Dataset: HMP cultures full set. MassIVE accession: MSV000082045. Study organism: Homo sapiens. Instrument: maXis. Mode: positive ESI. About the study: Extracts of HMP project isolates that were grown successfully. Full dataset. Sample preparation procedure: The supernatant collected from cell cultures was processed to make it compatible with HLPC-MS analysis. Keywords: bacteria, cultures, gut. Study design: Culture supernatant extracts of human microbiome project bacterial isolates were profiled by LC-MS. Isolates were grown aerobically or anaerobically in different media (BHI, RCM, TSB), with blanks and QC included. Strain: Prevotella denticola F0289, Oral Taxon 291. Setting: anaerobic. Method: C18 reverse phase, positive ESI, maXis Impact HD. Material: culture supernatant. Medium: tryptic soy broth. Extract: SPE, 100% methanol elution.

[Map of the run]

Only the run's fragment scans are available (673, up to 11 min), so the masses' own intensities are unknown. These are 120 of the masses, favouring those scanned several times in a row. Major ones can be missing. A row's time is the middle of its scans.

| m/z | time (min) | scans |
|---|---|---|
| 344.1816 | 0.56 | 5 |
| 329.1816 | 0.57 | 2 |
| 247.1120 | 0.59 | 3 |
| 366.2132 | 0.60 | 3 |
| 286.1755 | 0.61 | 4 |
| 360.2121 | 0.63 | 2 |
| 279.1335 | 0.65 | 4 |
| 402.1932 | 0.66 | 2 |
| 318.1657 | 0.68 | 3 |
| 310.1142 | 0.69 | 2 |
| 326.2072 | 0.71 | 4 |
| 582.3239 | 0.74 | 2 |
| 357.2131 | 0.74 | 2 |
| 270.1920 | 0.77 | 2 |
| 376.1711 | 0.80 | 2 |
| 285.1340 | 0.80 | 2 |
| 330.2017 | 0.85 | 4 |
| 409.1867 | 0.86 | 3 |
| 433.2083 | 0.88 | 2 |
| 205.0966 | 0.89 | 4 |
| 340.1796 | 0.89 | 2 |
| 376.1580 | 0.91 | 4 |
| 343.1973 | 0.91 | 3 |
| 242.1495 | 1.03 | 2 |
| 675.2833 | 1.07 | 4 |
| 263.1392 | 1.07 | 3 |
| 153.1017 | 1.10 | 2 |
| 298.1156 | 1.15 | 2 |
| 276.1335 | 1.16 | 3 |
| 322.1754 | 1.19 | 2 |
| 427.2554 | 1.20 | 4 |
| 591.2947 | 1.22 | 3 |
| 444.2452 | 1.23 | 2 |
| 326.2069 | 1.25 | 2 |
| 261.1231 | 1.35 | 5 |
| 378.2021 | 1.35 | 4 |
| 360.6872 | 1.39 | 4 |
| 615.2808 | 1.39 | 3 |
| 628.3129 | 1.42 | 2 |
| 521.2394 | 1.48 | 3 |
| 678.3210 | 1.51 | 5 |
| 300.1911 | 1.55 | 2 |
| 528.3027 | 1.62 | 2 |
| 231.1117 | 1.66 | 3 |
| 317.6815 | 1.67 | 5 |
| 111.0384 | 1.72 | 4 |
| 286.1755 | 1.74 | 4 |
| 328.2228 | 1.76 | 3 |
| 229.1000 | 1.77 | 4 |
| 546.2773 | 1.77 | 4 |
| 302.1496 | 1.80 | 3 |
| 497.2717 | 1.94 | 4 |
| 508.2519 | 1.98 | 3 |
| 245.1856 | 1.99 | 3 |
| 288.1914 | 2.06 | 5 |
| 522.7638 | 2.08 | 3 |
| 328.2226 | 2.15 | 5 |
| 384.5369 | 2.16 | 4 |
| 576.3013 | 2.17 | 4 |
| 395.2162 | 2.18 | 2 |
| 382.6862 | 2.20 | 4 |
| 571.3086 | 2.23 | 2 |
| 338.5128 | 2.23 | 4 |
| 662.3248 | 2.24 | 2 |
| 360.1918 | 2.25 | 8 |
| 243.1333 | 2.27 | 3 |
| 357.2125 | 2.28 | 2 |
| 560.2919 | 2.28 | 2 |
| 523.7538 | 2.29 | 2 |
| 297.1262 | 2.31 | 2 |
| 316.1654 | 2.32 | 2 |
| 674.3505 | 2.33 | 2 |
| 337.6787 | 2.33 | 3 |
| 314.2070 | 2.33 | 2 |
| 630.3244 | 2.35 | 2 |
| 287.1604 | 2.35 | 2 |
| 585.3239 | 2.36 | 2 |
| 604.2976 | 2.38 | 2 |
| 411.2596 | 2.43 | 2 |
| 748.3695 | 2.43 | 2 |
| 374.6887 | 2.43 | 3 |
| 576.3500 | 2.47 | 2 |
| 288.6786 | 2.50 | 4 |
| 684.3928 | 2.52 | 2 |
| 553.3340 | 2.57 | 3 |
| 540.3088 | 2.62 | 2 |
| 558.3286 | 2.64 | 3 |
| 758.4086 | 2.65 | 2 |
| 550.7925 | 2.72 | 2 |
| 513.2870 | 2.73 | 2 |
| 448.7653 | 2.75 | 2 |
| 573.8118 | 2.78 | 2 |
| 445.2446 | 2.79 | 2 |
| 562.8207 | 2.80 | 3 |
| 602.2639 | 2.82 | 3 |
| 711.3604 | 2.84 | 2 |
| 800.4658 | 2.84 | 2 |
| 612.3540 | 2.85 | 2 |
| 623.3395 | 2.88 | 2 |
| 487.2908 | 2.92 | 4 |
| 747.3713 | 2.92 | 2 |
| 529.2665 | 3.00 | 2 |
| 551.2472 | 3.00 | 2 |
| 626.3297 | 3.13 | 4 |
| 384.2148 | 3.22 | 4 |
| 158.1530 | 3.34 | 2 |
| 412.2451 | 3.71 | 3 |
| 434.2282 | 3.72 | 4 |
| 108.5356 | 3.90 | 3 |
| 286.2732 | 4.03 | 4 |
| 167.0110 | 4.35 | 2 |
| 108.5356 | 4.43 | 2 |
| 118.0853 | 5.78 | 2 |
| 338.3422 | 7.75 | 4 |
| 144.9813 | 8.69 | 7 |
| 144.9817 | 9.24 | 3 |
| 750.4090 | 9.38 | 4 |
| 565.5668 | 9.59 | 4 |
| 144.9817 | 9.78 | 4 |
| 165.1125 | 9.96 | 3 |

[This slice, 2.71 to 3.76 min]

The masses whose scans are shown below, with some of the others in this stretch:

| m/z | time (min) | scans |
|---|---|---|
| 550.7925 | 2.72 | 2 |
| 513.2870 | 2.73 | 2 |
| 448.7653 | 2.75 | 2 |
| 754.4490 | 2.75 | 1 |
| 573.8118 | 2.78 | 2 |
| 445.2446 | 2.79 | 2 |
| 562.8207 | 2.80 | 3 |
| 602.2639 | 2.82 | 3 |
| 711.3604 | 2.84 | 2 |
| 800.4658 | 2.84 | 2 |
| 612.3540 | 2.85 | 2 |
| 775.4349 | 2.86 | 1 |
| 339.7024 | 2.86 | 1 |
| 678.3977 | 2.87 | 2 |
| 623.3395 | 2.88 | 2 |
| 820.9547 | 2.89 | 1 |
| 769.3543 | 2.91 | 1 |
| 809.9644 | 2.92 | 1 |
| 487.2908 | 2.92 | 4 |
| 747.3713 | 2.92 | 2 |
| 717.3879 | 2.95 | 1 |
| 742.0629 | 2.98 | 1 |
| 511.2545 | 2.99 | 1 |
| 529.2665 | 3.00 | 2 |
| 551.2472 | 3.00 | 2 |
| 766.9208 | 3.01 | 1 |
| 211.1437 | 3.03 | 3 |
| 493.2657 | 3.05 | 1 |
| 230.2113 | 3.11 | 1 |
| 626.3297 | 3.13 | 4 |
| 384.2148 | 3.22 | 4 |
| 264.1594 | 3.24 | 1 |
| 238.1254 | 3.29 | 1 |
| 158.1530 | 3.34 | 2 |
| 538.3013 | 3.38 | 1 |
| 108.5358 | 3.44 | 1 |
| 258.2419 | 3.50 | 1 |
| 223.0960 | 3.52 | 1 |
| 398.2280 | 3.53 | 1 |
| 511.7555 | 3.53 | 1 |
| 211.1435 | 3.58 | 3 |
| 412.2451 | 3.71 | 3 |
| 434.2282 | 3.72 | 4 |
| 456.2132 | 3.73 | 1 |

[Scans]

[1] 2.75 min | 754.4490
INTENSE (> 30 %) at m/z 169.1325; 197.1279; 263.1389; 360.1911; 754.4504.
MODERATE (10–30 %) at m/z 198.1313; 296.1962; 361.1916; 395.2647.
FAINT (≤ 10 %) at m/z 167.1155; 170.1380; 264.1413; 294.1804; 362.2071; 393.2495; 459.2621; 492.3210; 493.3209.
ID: C39H60N7O8+; most likely C39H59N7O8 as [M+H]+. No structure assigned. (p = 0.88). Likely class: Polypeptides.
Peak assignments: 169.1325 = C9H17N2O+; 197.1279 = C10H17N2O2+; 263.1389 = C14H19N2O3+; 294.1804 = C15H24N3O3+; 296.1962 = C15H26N3O3+; 492.3210 = C30H42N3O3+; 493.3209 = C22H45N4O8+; 754.4504 = C39H60N7O8+ (precursor)
Possible structures for C39H59N7O8 [M+H]+ (probability): CC(C)C(N)C(=O)N1CCCC1C(=O)NC(C(=O)NC(C(=O)N1CCCC1C(=O)N1CCCC1C(=O)NC(Cc1ccccc1)C(=O)O)C(C)C)C(C)C (in silico): 0.12; other: 0.88

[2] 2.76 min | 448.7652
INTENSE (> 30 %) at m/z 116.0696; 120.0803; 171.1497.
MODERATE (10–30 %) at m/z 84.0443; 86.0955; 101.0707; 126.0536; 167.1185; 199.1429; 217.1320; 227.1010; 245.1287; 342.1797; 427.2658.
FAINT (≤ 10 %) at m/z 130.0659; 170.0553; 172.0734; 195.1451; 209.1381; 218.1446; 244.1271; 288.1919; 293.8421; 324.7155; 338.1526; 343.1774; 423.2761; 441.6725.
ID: Low-mass fragments fit 171.1497 C9H19N2O+, 167.1185 C9H15N2O+, 130.0659 C9H8N+, 120.0803 C8H10N+, 116.0696 C5H10NO2+, 101.0707 C4H9N2O+, 86.0955 C5H12N+, 84.0443 C4H6NO+. Commonly read as 120.0803 (phenylalanine immonium), 86.0955 (leucine or isoleucine immonium), 84.0443 (glutamate or glutamine fragment), though other structures fit.

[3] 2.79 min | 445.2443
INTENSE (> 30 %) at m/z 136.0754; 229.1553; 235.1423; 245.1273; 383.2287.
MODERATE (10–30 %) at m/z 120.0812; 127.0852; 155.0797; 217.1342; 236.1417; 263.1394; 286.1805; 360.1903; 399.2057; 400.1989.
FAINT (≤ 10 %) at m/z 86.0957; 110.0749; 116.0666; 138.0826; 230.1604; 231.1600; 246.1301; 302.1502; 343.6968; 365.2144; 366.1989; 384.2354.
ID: Low-mass fragments fit 120.0812 C8H10N+, 86.0957 C5H12N+. Candidate ion formulas, none certain: C23H33N4O5+, score 0.11.

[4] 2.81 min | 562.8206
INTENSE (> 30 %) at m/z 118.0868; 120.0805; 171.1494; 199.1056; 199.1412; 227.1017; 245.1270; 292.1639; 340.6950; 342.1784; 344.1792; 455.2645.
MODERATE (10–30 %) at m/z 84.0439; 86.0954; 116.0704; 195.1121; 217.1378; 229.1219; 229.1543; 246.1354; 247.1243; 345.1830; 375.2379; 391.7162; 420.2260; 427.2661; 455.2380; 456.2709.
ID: Low-mass fragments fit 171.1494 C9H19N2O+, 120.0805 C8H10N+, 118.0868 C5H12NO2+, 116.0704 C5H10NO2+, 86.0954 C5H12N+, 84.0439 C4H6NO+. Commonly read as 120.0805 (phenylalanine immonium), 86.0954 (leucine or isoleucine immonium), 84.0439 (glutamate or glutamine fragment), though other structures fit.

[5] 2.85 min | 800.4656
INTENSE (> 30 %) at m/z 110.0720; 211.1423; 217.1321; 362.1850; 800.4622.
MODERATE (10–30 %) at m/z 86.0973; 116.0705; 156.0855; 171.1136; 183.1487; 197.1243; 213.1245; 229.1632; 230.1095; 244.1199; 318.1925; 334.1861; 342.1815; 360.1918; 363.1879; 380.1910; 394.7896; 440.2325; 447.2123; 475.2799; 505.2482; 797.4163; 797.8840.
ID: C39H62N9O9+; most likely C39H61N9O9 as [M+H]+. No structure assigned. A better scan would help confirm this. (p = 0.83).
Peak assignments: 86.0973 = C5H12N+; 116.0705 = C5H10NO2+; 171.1136 = C8H15N2O2+; 183.1487 = C10H19N2O+; 213.1245 = C13H15N3+•; 217.1321 = C13H17N2O+; 505.2482 = C22H33N8O6+; 800.4622 = C39H62N9O9+ (precursor)

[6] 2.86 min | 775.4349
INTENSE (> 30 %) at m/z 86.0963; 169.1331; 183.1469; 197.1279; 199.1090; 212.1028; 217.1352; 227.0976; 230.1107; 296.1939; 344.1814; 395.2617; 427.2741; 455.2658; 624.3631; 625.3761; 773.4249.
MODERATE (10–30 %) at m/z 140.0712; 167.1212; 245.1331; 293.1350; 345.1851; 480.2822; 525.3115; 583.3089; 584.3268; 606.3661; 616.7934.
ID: Tentative composition C40H60N6NaO8+. This ion alone may not settle the call. (p = 0.70).
Peak assignments: 86.0963 = C5H12N+; 140.0712 = C7H10NO2+; 169.1331 = C9H17N2O+; 183.1469 = C8H20N2NaO+; 197.1279 = C10H17N2O2+; 199.1090 = C12H16NaO+; 227.0976 = C5H15N4O6+; 230.1107 = C7H17N3NaO4+

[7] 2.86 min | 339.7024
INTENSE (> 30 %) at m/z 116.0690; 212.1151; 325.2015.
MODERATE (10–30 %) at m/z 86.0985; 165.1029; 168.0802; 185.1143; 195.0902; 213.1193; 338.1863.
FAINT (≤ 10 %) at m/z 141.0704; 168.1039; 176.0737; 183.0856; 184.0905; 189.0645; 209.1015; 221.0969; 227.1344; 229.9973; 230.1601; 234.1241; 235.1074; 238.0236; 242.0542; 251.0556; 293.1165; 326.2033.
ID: Low-mass fragments fit 116.0690 C5H10NO2+.

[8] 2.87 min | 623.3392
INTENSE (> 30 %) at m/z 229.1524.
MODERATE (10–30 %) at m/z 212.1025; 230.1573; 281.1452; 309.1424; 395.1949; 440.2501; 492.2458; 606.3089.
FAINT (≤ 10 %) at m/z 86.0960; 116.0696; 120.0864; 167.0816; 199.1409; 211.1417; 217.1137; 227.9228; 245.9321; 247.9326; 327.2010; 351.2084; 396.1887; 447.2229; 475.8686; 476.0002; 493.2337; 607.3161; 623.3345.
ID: C29H47N6O9+; most likely C29H46N6O9 as [M+H]+. No structure assigned. (p = 0.76).
Peak assignments: 86.0960 = C5H12N+; 116.0696 = C5H10NO2+; 167.0816 = C8H11N2O2+; 212.1025 = C9H14N3O3+; 281.1452 = C9H21N4O6+; 309.1424 = C15H21N2O5+; 395.1949 = C20H29NO7+•; 396.1887 = C17H26N5O6+; 447.2229 = C22H31N4O6+ loss of C7H16N2O3; 606.3089 = C29H44N5O9+ loss of NH3; 623.3345 = C29H47N6O9+ (precursor)

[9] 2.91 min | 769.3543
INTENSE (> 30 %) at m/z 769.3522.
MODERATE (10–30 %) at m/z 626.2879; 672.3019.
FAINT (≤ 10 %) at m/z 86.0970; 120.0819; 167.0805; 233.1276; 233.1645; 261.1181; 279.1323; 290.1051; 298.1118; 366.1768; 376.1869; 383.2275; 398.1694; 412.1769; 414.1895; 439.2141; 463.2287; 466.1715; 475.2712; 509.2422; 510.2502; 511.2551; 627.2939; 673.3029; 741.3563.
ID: C39H50N6NaO9+; most likely C39H50N6O9 as [M+Na]+. No structure assigned. (p = 0.92). Likely class: Polypeptides. This ion alone may not settle the call.
Peak assignments: 86.0970 = C5H12N+; 167.0805 = C8H11N2O2+; 233.1645 = C14H21N2O+; 290.1051 = C7H17N5NaO6+; 626.2879 = C36H40N3O7+ loss of C3H10N3NaO2; 741.3563 = C38H50N6NaO8+ loss of CO; 769.3522 = C39H50N6NaO9+ (precursor)

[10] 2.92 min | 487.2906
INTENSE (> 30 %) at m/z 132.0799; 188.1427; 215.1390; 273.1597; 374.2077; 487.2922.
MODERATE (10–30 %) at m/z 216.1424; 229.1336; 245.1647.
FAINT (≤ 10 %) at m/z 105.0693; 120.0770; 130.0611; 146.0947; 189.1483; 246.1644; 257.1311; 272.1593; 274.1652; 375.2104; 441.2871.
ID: C26H39N4O5+; most likely C26H38N4O5 as [M+H]+. No structure assigned. (p = 0.76).
Peak assignments: 105.0693 = C8H9+; 120.0770 = C3H10N3O2+; 130.0611 = C4H8N3O2+; 132.0799 = C9H10N+; 146.0947 = C10H12N+; 188.1427 = C13H18N+; 215.1390 = C10H19N2O3+; 229.1336 = C14H17N2O+; 245.1647 = C15H21N2O+; 257.1311 = C20H17+; 272.1593 = C12H22N3O4+; 273.1597 = C16H21N2O2+; 441.2871 = C25H37N4O3+ loss of CH2O2; 487.2922 = C26H39N4O5+ (precursor)

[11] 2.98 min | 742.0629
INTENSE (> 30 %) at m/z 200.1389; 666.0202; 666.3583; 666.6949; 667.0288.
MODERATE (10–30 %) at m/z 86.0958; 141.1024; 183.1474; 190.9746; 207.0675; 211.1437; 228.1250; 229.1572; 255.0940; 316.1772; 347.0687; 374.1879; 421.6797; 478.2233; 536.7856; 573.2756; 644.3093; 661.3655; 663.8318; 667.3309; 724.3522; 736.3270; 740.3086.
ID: Losses from the precursor: C2H5NO2 to 667.0288. Low-mass fragments fit 141.1024 C7H13N2O+, 86.0958 C5H12N+.

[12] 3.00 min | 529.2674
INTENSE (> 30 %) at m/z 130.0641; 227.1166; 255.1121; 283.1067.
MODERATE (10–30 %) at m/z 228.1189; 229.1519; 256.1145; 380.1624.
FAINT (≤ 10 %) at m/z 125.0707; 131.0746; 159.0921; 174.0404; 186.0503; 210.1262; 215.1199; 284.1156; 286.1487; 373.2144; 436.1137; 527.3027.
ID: Tentative composition C27H37N4O7+. This ion alone may not settle the call. (p = 0.64).
Peak assignments: 125.0707 = C6H9N2O+; 130.0641 = C9H8N+; 159.0921 = C10H11N2+; 174.0404 = C6H8NO5+; 186.0503 = C6H8N3O4+; 210.1262 = C15H16N+; 227.1166 = C14H15N2O+; 255.1121 = C15H15N2O2+; 283.1067 = C16H15N2O3+; 284.1156 = C19H14N3+; 380.1624 = C26H22NO2+

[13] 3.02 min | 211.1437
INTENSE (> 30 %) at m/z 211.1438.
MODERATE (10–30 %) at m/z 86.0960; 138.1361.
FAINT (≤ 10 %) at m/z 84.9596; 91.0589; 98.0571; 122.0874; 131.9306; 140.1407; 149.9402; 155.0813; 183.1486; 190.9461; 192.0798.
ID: C11H19N2O2+; most likely C11H18N2O2 as [M+H]+. No structure assigned.

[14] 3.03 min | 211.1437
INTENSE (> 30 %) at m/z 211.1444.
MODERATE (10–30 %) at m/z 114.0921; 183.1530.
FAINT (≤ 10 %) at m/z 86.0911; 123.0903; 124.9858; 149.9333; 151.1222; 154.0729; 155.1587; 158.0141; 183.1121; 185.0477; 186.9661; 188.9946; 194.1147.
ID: The ion is C11H19N2O2+.

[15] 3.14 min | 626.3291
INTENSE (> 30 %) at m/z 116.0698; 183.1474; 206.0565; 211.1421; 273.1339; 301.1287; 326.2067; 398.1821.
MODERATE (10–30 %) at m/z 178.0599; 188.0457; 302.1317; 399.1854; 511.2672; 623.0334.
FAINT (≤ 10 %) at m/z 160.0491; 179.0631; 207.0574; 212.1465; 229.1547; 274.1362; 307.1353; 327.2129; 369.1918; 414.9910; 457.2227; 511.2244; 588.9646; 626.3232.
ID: C31H44N7O7+; most likely C31H43N7O7 as [M+H]+. No structure assigned. (p = 0.81).
Peak assignments: 116.0698 = C5H10NO2+; 160.0491 = C8H6N3O+; 178.0599 = C8H8N3O2+; 188.0457 = C9H6N3O2+; 206.0565 = C9H8N3O3+; 229.1547 = C11H21N2O3+; 307.1353 = C9H19N6O6+; 398.1821 = C20H24N5O4+; 457.2227 = C26H33O7+ loss of C5H11N7; 626.3232 = C31H44N7O7+ (precursor)

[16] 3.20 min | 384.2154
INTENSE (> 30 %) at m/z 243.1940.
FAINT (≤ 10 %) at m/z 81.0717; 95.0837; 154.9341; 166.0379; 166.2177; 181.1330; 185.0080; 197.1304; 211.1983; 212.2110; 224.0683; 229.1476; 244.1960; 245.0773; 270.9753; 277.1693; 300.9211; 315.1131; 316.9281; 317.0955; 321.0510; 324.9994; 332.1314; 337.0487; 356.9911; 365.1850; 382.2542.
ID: LPE 11:0, C16H34NO7P, [M+H]+; lysophosphatidylethanolamine by its class-specific fragments. Branching and the place of the chain on the backbone are not determined.
Peak assignments: 224.0683 = C7H15NO5P+ loss of C9H20O2; 243.1940 = C14H27O3+ loss of C2H8NO4P; 245.0773 = C7H18O7P+ loss of C9H17N

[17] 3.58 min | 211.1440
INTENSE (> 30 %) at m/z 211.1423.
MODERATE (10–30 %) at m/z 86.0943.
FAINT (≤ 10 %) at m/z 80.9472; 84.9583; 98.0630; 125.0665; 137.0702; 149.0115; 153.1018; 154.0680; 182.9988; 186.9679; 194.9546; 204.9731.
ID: C11H19N2O2+; most likely C11H18N2O2 as [M+H]+. No structure assigned.

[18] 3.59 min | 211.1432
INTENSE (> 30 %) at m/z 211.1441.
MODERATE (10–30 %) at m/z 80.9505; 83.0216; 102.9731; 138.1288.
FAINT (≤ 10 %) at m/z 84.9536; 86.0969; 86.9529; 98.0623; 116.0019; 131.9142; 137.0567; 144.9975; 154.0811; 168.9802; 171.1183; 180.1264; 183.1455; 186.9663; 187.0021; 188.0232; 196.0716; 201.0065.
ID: The ion is C11H19N2O2+. A better scan would help confirm this.

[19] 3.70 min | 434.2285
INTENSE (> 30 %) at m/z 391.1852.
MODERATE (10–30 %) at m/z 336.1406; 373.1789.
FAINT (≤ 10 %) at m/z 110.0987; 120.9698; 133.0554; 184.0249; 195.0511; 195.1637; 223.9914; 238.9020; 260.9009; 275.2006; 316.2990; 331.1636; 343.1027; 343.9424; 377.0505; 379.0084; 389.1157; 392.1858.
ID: Probably LPE 13:0, C18H38NO7P, as [M+Na]+. (p = 0.75).
Peak assignments: 223.9914 = C3H8NNaO7P+; 391.1852 = C16H33NaO7P+ loss of C2H5N

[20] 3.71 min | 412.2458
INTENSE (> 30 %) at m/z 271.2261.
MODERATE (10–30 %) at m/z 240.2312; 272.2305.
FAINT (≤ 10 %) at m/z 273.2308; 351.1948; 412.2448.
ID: Appears at about the same time as scan 19, and the two masses fit one molecule, C18H38NO7P, as [M+Na]+ there and [M+H]+ here. Lipid: LPE 13:0 (C18H38NO7P, [M+H]+).
Peak assignments: 240.2312 = C15H30NO+ loss of C3H9O6P; 271.2261 = C16H31O3+ loss of C2H8NO4P; 351.1948 = C16H32O6P+ loss of C2H7NO; 412.2448 = C18H39NO7P+ (precursor)

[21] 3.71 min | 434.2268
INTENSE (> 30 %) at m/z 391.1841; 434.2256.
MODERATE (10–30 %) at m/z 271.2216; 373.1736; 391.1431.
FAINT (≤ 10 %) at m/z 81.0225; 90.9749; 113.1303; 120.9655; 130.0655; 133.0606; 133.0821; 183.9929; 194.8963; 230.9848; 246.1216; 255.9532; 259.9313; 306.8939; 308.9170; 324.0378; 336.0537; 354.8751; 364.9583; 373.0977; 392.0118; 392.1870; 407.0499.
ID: Probably LPE 13:0, C18H38NO7P, as [M+Na]+. (p = 0.75).
Peak assignments: 130.0655 = C9H8N+; 246.1216 = C9H22NNaO3P+ loss of C9H16O4; 373.1736 = C16H31NaO6P+ loss of C2H7NO; 391.1841 = C16H33NaO7P+ loss of C2H5N; 434.2256 = C18H38NNaO7P+ (precursor)

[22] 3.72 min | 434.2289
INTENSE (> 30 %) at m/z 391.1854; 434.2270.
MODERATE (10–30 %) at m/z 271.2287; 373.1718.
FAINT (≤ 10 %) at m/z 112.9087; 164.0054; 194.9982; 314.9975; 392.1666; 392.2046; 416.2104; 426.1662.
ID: Probably LPE 13:0, C18H38NO7P, as [M+Na]+. (p = 0.75).
Peak assignments: 373.1718 = C16H31NaO6P+ loss of C2H7NO; 391.1854 = C16H33NaO7P+ loss of C2H5N; 434.2270 = C18H38NNaO7P+ (precursor)

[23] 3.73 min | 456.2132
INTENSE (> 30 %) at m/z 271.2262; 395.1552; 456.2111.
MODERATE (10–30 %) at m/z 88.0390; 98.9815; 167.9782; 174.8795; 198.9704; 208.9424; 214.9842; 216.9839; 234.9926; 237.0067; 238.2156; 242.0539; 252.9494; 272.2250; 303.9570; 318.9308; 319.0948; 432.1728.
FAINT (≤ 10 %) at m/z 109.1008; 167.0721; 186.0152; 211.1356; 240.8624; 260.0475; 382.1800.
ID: Appears at about the same time as scan 19, and together they fit one molecule, C18H38NO7P, as [M+Na]+ there and [M+2Na-H]+ here. Without that clue: Low-mass fragments fit 109.1008 C8H13+, 88.0390 C3H6NO2+.

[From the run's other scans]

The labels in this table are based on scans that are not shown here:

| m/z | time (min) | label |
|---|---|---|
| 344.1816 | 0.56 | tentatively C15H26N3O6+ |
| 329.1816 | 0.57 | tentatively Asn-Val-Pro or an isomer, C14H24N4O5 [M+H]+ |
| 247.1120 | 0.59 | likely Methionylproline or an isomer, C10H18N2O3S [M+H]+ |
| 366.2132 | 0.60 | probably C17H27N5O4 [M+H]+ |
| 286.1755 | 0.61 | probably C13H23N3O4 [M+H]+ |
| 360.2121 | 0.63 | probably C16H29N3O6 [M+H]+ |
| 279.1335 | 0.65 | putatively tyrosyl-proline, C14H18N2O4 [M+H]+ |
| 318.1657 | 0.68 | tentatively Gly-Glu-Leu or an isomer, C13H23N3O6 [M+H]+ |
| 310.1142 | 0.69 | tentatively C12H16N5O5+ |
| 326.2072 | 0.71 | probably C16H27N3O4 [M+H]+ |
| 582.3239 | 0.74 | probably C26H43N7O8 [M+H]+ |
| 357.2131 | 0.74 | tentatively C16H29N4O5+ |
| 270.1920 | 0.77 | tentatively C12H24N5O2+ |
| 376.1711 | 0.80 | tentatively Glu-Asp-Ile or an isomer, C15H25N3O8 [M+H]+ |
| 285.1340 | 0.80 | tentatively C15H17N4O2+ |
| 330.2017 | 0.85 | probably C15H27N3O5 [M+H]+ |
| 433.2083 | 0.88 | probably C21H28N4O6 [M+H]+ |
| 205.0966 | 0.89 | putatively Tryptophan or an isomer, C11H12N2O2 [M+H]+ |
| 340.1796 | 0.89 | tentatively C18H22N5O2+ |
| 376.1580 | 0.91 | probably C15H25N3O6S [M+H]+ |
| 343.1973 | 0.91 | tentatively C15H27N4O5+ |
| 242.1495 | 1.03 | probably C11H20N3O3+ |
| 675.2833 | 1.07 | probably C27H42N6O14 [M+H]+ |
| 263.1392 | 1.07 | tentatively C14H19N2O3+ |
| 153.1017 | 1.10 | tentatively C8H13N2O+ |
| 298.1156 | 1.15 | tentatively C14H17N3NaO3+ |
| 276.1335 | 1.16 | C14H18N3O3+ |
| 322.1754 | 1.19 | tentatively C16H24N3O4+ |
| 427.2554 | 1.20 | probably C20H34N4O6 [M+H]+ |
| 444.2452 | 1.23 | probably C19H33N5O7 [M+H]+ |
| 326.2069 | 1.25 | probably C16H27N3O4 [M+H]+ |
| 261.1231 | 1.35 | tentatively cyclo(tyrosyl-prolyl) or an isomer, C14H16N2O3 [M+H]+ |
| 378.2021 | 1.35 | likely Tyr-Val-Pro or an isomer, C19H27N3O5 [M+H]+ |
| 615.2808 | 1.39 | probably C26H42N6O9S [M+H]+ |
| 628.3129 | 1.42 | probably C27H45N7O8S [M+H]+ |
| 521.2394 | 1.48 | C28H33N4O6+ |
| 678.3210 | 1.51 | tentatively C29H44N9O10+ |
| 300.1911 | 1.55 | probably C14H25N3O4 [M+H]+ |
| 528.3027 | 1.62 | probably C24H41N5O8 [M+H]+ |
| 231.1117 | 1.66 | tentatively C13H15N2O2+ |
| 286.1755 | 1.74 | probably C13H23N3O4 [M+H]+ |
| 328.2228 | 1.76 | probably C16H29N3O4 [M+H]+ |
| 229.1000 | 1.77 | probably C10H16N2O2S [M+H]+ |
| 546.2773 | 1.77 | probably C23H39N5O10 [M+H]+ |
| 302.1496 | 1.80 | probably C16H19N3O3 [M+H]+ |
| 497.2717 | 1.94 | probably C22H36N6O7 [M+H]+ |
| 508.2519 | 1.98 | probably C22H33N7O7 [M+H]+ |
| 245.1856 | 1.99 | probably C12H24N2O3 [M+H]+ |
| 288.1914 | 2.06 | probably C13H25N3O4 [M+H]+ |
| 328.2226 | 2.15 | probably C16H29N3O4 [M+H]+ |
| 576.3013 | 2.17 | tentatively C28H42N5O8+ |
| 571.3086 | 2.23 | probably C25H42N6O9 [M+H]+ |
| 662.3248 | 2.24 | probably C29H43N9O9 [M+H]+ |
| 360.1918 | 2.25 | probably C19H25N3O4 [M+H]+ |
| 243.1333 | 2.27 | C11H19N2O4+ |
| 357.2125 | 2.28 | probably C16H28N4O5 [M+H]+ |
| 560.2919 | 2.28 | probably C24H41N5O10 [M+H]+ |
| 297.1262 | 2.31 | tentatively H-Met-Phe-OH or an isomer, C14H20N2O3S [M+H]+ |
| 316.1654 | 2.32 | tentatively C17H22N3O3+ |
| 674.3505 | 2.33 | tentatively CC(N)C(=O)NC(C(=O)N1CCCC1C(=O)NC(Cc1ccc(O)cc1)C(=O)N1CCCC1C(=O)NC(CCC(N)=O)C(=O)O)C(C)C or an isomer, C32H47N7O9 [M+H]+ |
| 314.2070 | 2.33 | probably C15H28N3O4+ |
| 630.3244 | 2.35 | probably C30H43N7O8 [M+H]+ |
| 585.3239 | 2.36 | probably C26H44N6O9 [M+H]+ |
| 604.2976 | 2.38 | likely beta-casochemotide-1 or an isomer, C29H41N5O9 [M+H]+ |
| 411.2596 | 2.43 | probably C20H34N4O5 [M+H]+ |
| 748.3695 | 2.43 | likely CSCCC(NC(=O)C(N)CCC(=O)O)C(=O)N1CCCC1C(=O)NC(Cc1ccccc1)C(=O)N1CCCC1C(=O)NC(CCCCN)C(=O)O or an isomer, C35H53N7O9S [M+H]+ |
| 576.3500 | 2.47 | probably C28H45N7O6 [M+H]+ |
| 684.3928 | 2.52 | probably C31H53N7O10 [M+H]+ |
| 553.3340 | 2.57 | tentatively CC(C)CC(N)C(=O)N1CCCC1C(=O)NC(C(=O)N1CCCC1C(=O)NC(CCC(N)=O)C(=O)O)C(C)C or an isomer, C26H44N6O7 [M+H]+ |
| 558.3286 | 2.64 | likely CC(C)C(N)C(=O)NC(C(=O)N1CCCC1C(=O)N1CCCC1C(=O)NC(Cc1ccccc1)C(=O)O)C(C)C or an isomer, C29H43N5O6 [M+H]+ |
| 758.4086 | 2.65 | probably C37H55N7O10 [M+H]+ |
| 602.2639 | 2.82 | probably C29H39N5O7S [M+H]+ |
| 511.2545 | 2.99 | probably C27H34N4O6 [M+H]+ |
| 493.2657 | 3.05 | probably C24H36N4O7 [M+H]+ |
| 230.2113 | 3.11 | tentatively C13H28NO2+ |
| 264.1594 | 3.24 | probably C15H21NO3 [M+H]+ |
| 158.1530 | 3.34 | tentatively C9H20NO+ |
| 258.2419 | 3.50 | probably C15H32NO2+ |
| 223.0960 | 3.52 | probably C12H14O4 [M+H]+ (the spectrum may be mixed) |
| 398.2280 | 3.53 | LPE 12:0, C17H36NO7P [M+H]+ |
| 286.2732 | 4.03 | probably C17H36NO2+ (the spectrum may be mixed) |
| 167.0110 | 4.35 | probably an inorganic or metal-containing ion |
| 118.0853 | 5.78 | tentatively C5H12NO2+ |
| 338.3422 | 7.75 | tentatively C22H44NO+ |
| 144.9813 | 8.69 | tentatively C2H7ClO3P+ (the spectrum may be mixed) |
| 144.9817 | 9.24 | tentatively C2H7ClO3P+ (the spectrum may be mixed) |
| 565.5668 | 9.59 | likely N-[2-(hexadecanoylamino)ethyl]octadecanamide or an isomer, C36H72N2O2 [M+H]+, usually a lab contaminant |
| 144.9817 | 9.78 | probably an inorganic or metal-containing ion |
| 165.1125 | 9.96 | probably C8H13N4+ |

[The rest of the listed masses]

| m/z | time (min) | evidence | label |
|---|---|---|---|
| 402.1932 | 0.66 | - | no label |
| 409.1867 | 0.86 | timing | probably [2M+H]+ of the molecule that gives 205.0966 (putatively Tryptophan or an isomer) |
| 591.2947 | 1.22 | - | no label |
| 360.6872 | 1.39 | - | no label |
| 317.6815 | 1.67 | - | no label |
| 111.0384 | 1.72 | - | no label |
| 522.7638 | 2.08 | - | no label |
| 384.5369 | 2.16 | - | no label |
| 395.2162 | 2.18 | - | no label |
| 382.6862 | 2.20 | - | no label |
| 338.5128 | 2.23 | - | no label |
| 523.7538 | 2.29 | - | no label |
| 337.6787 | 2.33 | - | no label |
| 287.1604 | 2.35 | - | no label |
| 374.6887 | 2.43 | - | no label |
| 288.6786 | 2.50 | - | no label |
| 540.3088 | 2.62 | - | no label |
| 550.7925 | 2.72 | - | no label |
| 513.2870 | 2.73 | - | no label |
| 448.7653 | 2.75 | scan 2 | no label |
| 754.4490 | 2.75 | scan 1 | probably C39H59N7O8 [M+H]+ |
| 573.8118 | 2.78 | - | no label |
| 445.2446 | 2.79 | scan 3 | no label |
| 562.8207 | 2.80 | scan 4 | no label |
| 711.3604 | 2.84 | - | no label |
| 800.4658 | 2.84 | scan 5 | probably C39H61N9O9 [M+H]+ |
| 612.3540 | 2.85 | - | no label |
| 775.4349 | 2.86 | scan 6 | tentatively C40H60N6NaO8+ |
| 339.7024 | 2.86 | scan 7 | no label |
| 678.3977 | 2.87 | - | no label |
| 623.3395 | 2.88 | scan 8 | probably C29H46N6O9 [M+H]+ |
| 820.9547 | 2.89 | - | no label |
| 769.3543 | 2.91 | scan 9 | probably C39H50N6O9 [M+Na]+ |
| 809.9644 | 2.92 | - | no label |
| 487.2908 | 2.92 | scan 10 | probably C26H38N4O5 [M+H]+ |
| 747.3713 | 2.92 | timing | probably [M+H]+ of the molecule that gives 769.3543 (C39H50N6O9) |
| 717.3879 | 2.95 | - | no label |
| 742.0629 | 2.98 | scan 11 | no label |
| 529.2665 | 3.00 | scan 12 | tentatively C27H37N4O7+ |
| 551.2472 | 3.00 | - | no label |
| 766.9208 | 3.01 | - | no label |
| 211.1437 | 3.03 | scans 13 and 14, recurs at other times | probably C11H18N2O2 [M+H]+ (perhaps background, or a peak's tail) |
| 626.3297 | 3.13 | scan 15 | probably C31H43N7O7 [M+H]+ |
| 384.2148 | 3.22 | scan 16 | LPE 11:0, C16H34NO7P [M+H]+ |
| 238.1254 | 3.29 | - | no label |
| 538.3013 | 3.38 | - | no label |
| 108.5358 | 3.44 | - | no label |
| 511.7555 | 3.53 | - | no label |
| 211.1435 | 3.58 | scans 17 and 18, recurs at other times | probably C11H18N2O2 [M+H]+ (perhaps background, or a peak's tail) |
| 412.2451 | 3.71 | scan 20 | LPE 13:0, C18H38NO7P [M+H]+ |
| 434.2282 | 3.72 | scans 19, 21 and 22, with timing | probably [M+Na]+ of the molecule that gives 412.2451 (LPE 13:0) |
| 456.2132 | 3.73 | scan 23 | no label |
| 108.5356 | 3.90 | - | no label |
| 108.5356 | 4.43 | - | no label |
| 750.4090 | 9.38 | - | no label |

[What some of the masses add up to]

- At 0.89 min, 2 masses probably come from one molecule, putatively Tryptophan or an isomer (C11H12N2O2): 205.0966 [M+H]+ and 409.1867 [2M+H]+.
- At 2.91 min, 2 masses probably come from one molecule, C39H50N6O9: 769.3543 [M+Na]+ and 747.3713 [M+H]+.
- At 3.71 min, 2 masses probably come from one molecule, LPE 13:0 (C18H38NO7P): 412.2451 [M+H]+ and 434.2282 [M+Na]+.